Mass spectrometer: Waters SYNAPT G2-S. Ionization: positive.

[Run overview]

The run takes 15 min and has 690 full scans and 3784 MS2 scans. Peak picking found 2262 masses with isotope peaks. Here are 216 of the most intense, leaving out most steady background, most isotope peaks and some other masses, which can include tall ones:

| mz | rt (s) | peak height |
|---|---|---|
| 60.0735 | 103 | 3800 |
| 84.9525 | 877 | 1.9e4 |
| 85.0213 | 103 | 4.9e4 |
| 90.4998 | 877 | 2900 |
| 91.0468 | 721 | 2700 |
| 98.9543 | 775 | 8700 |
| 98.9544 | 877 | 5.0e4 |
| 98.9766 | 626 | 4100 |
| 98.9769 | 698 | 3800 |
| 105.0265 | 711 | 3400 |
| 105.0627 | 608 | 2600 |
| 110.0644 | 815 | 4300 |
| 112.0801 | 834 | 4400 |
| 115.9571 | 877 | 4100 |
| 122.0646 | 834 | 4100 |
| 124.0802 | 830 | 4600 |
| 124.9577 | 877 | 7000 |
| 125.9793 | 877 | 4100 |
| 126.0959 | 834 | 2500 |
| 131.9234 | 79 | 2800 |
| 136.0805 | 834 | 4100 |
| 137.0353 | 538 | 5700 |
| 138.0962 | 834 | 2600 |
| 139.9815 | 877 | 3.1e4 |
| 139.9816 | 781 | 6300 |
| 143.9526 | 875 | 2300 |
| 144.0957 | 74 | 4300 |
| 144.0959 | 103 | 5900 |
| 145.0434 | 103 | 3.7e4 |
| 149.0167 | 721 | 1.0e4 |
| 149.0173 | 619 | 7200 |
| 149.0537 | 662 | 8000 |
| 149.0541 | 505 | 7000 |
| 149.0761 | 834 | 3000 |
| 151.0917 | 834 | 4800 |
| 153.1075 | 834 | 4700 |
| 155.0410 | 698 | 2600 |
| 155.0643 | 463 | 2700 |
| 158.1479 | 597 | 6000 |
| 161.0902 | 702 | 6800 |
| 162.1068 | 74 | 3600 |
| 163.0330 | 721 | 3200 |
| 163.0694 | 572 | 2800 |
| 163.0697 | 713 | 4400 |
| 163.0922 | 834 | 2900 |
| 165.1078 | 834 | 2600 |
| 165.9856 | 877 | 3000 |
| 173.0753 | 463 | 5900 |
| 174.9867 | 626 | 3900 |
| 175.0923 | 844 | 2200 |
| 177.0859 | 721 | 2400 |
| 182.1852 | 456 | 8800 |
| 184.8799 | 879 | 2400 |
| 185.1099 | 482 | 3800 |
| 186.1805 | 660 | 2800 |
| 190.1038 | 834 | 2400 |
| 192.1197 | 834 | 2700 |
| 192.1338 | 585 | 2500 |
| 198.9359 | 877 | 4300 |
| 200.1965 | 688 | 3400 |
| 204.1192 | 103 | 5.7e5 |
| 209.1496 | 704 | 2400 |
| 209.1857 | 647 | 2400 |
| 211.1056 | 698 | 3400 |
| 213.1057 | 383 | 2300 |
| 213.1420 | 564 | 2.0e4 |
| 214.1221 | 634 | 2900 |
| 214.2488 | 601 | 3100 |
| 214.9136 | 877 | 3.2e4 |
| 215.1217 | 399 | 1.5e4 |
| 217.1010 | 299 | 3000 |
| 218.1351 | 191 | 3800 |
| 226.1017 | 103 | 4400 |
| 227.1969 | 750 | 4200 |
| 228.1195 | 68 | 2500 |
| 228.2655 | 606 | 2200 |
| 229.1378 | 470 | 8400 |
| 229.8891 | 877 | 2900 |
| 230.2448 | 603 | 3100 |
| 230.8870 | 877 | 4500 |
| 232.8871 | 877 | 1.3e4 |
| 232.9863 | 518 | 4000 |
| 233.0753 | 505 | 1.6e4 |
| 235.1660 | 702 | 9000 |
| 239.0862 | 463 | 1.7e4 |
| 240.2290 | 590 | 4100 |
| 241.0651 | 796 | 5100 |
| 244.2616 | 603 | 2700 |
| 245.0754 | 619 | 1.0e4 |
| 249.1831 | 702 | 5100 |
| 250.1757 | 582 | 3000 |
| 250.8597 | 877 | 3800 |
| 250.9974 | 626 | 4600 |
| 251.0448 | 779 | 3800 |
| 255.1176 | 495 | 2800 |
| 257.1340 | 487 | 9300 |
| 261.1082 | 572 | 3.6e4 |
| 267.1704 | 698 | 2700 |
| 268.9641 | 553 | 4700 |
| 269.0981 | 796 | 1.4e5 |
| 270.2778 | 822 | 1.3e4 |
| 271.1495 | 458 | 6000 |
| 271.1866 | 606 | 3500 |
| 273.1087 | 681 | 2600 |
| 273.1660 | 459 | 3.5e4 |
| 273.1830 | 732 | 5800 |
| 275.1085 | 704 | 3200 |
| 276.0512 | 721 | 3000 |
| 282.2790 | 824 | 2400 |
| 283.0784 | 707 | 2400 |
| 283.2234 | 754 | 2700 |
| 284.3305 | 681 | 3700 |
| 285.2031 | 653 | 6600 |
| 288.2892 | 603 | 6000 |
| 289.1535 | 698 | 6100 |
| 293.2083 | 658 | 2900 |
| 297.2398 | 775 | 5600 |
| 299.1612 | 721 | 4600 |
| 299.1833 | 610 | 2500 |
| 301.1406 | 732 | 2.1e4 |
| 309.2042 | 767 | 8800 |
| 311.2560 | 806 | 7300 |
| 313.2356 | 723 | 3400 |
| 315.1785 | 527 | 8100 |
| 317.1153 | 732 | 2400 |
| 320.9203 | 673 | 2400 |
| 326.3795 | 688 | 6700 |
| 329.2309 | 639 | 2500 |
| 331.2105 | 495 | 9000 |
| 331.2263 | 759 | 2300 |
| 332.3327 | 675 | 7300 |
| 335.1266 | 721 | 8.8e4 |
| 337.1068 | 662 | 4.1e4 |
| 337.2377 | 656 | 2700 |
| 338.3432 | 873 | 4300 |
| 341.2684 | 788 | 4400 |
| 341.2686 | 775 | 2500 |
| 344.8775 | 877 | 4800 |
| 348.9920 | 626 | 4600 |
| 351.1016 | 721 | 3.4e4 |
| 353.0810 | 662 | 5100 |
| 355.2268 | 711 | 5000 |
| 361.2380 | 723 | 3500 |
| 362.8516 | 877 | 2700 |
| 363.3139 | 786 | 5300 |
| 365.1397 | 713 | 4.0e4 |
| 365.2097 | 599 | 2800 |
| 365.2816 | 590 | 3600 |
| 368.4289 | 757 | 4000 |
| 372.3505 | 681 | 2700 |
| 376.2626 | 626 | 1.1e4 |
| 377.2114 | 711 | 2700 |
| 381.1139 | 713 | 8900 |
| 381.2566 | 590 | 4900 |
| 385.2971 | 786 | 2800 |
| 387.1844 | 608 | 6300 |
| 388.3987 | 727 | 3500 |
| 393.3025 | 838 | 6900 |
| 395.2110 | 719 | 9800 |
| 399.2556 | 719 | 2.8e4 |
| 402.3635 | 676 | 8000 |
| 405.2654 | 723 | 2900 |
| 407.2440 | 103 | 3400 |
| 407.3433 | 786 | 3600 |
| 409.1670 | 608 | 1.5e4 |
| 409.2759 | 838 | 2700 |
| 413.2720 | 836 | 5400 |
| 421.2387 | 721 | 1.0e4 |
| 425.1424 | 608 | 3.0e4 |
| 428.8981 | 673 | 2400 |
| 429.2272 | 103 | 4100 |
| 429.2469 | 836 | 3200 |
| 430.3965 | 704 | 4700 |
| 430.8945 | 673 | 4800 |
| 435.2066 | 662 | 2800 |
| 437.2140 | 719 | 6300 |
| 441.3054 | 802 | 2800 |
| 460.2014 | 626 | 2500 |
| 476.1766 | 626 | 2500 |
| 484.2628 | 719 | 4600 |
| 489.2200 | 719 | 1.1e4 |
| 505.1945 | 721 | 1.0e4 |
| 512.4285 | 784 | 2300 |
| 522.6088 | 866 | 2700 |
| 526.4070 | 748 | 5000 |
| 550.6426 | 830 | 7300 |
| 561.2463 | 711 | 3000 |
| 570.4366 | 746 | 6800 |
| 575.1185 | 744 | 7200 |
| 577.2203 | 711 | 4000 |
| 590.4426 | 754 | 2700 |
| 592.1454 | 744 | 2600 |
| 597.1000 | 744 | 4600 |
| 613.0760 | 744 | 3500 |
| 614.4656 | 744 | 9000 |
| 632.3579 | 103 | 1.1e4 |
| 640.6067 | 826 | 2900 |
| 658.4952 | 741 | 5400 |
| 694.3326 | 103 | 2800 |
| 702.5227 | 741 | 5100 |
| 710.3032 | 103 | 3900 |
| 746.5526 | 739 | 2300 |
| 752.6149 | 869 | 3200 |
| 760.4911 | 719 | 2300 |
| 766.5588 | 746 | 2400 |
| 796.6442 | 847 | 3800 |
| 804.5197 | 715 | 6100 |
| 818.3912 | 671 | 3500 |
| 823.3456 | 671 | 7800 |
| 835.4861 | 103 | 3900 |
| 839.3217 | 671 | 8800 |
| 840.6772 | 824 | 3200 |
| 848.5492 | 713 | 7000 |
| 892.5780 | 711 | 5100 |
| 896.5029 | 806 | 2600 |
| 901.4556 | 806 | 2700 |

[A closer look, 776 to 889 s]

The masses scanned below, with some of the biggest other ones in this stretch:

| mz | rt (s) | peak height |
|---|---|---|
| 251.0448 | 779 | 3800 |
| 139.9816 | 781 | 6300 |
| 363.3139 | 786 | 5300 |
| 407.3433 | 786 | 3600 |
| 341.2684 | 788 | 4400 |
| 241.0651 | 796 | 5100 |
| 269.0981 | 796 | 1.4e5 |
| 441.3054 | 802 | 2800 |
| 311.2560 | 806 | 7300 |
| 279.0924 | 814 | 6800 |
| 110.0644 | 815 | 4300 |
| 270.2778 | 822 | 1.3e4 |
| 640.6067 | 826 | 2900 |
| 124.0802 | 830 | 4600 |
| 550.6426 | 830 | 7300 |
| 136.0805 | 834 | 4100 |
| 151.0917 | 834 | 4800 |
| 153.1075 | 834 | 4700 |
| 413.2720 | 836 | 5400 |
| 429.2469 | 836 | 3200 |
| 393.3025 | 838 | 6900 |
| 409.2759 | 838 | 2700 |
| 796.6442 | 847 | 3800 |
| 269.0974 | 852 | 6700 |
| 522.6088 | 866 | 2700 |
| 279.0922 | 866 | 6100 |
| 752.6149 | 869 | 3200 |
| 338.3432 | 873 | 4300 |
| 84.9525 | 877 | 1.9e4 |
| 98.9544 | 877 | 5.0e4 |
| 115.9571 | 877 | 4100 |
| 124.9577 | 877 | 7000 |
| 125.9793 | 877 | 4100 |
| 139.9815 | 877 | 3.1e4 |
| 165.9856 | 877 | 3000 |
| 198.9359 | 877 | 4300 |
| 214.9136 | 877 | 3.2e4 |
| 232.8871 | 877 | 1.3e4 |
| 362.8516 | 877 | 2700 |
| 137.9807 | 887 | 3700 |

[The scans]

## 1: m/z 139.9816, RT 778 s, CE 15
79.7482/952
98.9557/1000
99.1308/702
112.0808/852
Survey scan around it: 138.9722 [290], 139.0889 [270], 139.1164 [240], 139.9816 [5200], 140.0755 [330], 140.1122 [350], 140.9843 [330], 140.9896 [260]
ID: Likely inorganic or metal-containing ion. This scan alone may not settle the call.

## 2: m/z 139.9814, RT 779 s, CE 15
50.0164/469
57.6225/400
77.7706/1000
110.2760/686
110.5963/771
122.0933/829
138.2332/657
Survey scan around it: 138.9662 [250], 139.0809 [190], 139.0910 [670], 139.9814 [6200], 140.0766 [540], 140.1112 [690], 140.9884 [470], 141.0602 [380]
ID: Likely inorganic or metal-containing ion. This scan alone may not settle the call.

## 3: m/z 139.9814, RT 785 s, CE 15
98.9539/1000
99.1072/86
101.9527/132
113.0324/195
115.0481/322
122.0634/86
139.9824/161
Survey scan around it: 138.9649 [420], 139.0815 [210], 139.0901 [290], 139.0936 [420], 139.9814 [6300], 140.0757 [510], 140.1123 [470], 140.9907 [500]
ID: Likely inorganic or metal-containing ion. This scan alone may not settle the call.

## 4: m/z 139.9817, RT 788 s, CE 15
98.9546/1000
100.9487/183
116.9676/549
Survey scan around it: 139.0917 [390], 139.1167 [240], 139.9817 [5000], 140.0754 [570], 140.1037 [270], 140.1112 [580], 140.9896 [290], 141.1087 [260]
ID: Likely inorganic or metal-containing ion. This scan alone may not settle the call.

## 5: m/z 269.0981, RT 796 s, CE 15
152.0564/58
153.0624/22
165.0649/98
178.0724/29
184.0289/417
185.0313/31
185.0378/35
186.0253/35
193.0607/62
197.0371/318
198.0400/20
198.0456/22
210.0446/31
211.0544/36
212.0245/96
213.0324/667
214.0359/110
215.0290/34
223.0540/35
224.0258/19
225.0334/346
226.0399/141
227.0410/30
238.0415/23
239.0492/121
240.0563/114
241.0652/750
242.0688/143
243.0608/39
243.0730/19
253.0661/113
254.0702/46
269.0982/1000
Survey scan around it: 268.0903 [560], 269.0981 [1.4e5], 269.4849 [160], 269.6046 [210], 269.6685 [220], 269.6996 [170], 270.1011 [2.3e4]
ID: Ion formula C17H17OS+; adduct and structure open. This scan alone may not settle the call.

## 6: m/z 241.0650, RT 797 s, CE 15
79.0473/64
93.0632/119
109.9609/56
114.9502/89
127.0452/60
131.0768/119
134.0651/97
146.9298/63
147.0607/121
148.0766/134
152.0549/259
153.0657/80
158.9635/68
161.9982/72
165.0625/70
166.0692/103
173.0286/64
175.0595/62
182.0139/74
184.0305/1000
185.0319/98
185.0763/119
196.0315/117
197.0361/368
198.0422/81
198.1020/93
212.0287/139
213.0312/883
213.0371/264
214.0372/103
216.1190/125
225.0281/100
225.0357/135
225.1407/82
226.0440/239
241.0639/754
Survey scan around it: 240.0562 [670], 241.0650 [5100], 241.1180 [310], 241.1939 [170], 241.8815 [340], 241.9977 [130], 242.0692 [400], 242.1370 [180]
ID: Appears at about the same time as scan 5, whose fragments include this mass, so it may be a piece broken off in the ion source. Without that clue: Best ion formula, uncertain: C15H13OS+. This scan alone may not settle the call. Much of the strong signal is not assigned to this ion.

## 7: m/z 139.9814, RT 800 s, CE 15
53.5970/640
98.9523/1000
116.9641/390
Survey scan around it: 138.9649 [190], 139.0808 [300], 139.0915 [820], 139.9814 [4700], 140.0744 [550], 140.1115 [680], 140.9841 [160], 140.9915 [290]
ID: Likely inorganic or metal-containing ion. This scan alone may not settle the call.

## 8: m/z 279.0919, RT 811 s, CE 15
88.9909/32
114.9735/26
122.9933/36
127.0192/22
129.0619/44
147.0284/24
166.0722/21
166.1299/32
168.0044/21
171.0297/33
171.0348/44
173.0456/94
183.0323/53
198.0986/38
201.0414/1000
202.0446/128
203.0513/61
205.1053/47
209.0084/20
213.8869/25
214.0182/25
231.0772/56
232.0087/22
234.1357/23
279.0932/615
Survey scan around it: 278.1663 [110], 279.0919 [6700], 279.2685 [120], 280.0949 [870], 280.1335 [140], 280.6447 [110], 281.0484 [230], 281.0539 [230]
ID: Likely Triphenylphosphine oxide, O=P(c1ccccc1)(c1ccccc1)c1ccccc1 (C18H15OP, [M+H]+). Much of the strong signal is not assigned to this ion.

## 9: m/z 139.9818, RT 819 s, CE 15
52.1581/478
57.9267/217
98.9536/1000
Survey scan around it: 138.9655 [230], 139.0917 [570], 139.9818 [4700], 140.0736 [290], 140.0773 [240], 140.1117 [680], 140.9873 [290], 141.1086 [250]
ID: Likely inorganic or metal-containing ion. This scan alone may not settle the call.

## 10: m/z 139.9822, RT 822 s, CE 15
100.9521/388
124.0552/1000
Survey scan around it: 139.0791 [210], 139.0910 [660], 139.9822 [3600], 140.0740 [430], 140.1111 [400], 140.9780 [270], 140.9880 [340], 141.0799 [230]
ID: Likely inorganic or metal-containing ion. This scan alone may not settle the call.

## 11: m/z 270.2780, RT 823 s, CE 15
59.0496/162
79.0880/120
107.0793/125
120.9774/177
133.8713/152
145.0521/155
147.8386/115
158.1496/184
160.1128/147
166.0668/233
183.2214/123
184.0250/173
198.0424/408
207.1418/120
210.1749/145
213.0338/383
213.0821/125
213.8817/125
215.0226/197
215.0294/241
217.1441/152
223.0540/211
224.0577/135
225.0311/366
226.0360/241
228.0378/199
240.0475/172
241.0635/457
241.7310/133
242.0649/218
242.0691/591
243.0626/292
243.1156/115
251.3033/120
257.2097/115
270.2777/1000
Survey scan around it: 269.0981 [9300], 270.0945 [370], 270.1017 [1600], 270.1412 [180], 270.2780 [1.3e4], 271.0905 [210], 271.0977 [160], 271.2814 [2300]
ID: Unknown.

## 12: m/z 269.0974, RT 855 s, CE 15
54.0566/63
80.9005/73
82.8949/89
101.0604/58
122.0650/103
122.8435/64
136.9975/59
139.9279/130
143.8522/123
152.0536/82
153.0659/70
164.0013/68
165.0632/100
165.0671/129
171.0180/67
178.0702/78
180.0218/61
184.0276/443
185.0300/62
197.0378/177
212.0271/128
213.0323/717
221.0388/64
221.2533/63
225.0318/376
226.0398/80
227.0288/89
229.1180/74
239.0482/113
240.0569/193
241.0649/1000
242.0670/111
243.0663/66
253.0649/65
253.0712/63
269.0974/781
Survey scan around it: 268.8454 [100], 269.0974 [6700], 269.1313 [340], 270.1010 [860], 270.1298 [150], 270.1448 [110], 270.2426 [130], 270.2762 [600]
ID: Best ion formula, uncertain: C17H17OS+. This scan alone may not settle the call. Much of the strong signal is not assigned to this ion.

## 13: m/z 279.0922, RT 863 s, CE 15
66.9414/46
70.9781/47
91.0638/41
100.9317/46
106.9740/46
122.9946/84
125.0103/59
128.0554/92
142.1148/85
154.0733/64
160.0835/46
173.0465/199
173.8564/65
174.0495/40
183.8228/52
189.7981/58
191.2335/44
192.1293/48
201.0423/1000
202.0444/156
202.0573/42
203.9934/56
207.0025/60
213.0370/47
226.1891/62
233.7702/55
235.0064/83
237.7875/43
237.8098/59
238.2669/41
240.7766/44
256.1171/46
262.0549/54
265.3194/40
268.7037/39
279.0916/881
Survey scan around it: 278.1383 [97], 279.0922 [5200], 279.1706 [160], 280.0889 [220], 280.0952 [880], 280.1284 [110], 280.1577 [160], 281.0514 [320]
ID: Ion formula C18H16OP+; adduct and structure open. Much of the strong signal is not assigned to this ion.

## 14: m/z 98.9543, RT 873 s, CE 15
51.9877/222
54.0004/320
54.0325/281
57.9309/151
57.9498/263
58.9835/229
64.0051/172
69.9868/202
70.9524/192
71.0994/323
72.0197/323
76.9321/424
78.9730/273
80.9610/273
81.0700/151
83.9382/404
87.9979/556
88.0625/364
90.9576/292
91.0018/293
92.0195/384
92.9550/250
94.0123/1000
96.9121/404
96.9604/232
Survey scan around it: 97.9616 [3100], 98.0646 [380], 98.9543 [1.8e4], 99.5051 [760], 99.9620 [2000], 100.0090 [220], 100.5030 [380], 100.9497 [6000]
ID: Unassigned.

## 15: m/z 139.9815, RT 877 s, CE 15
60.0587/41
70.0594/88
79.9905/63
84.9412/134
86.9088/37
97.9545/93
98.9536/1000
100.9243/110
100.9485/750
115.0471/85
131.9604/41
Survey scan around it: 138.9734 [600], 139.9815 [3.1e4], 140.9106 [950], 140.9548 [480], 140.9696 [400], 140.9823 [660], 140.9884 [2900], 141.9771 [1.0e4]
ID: Likely inorganic or metal-containing ion. This scan alone may not settle the call.

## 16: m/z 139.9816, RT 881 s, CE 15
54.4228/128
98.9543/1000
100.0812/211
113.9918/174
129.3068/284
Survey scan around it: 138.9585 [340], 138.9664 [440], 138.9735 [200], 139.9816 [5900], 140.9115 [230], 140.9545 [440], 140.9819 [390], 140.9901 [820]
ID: Likely inorganic or metal-containing ion. This scan alone may not settle the call.

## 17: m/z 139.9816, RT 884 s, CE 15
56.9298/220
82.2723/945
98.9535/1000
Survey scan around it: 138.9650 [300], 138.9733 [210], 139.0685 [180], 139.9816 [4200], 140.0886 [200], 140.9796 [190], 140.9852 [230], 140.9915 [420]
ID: Likely inorganic or metal-containing ion. This scan alone may not settle the call.

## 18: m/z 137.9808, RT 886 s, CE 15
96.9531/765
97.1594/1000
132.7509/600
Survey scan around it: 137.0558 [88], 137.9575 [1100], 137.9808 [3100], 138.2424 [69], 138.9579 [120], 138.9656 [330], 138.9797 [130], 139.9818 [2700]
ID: Likely inorganic or metal-containing ion. This scan alone may not settle the call.

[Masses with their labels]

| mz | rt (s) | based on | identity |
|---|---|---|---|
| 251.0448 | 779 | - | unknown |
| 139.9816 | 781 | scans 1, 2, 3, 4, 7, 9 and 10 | probably an inorganic or metal-containing ion |
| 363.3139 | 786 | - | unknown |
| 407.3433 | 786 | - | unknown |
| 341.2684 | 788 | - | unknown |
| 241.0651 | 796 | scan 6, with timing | C15H13OS+, probably an in-source fragment of the molecule that gives 269.0981 (C17H17OS+) |
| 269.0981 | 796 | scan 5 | probably C17H17OS+ |
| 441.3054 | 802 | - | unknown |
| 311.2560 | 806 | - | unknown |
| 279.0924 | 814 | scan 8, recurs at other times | likely Triphenylphosphine oxide, C18H15OP [M+H]+ (the spectrum may be mixed), usually a lab contaminant (perhaps background, or a peak's tail) |
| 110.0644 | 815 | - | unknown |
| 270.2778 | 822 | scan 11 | unknown |
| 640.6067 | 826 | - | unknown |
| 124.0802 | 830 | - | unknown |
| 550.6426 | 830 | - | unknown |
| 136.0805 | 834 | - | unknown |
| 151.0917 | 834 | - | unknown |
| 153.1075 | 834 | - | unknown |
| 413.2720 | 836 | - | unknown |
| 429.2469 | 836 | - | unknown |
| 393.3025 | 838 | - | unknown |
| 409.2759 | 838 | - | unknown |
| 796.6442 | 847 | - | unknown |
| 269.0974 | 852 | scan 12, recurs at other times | tentatively C17H17OS+ (the spectrum may be mixed) (perhaps background, or a peak's tail) |
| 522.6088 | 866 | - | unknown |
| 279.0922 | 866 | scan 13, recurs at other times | probably C18H16OP+ (the spectrum may be mixed) (perhaps background, or a peak's tail) |
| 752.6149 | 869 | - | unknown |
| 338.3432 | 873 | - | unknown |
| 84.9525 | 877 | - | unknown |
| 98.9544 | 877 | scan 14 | unknown |
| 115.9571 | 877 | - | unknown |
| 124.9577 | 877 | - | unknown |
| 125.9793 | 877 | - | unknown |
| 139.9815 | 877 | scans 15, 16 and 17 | probably an inorganic or metal-containing ion |
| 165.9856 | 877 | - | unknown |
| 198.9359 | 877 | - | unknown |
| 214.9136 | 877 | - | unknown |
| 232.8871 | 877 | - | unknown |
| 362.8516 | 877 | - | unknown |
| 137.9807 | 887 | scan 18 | probably an inorganic or metal-containing ion |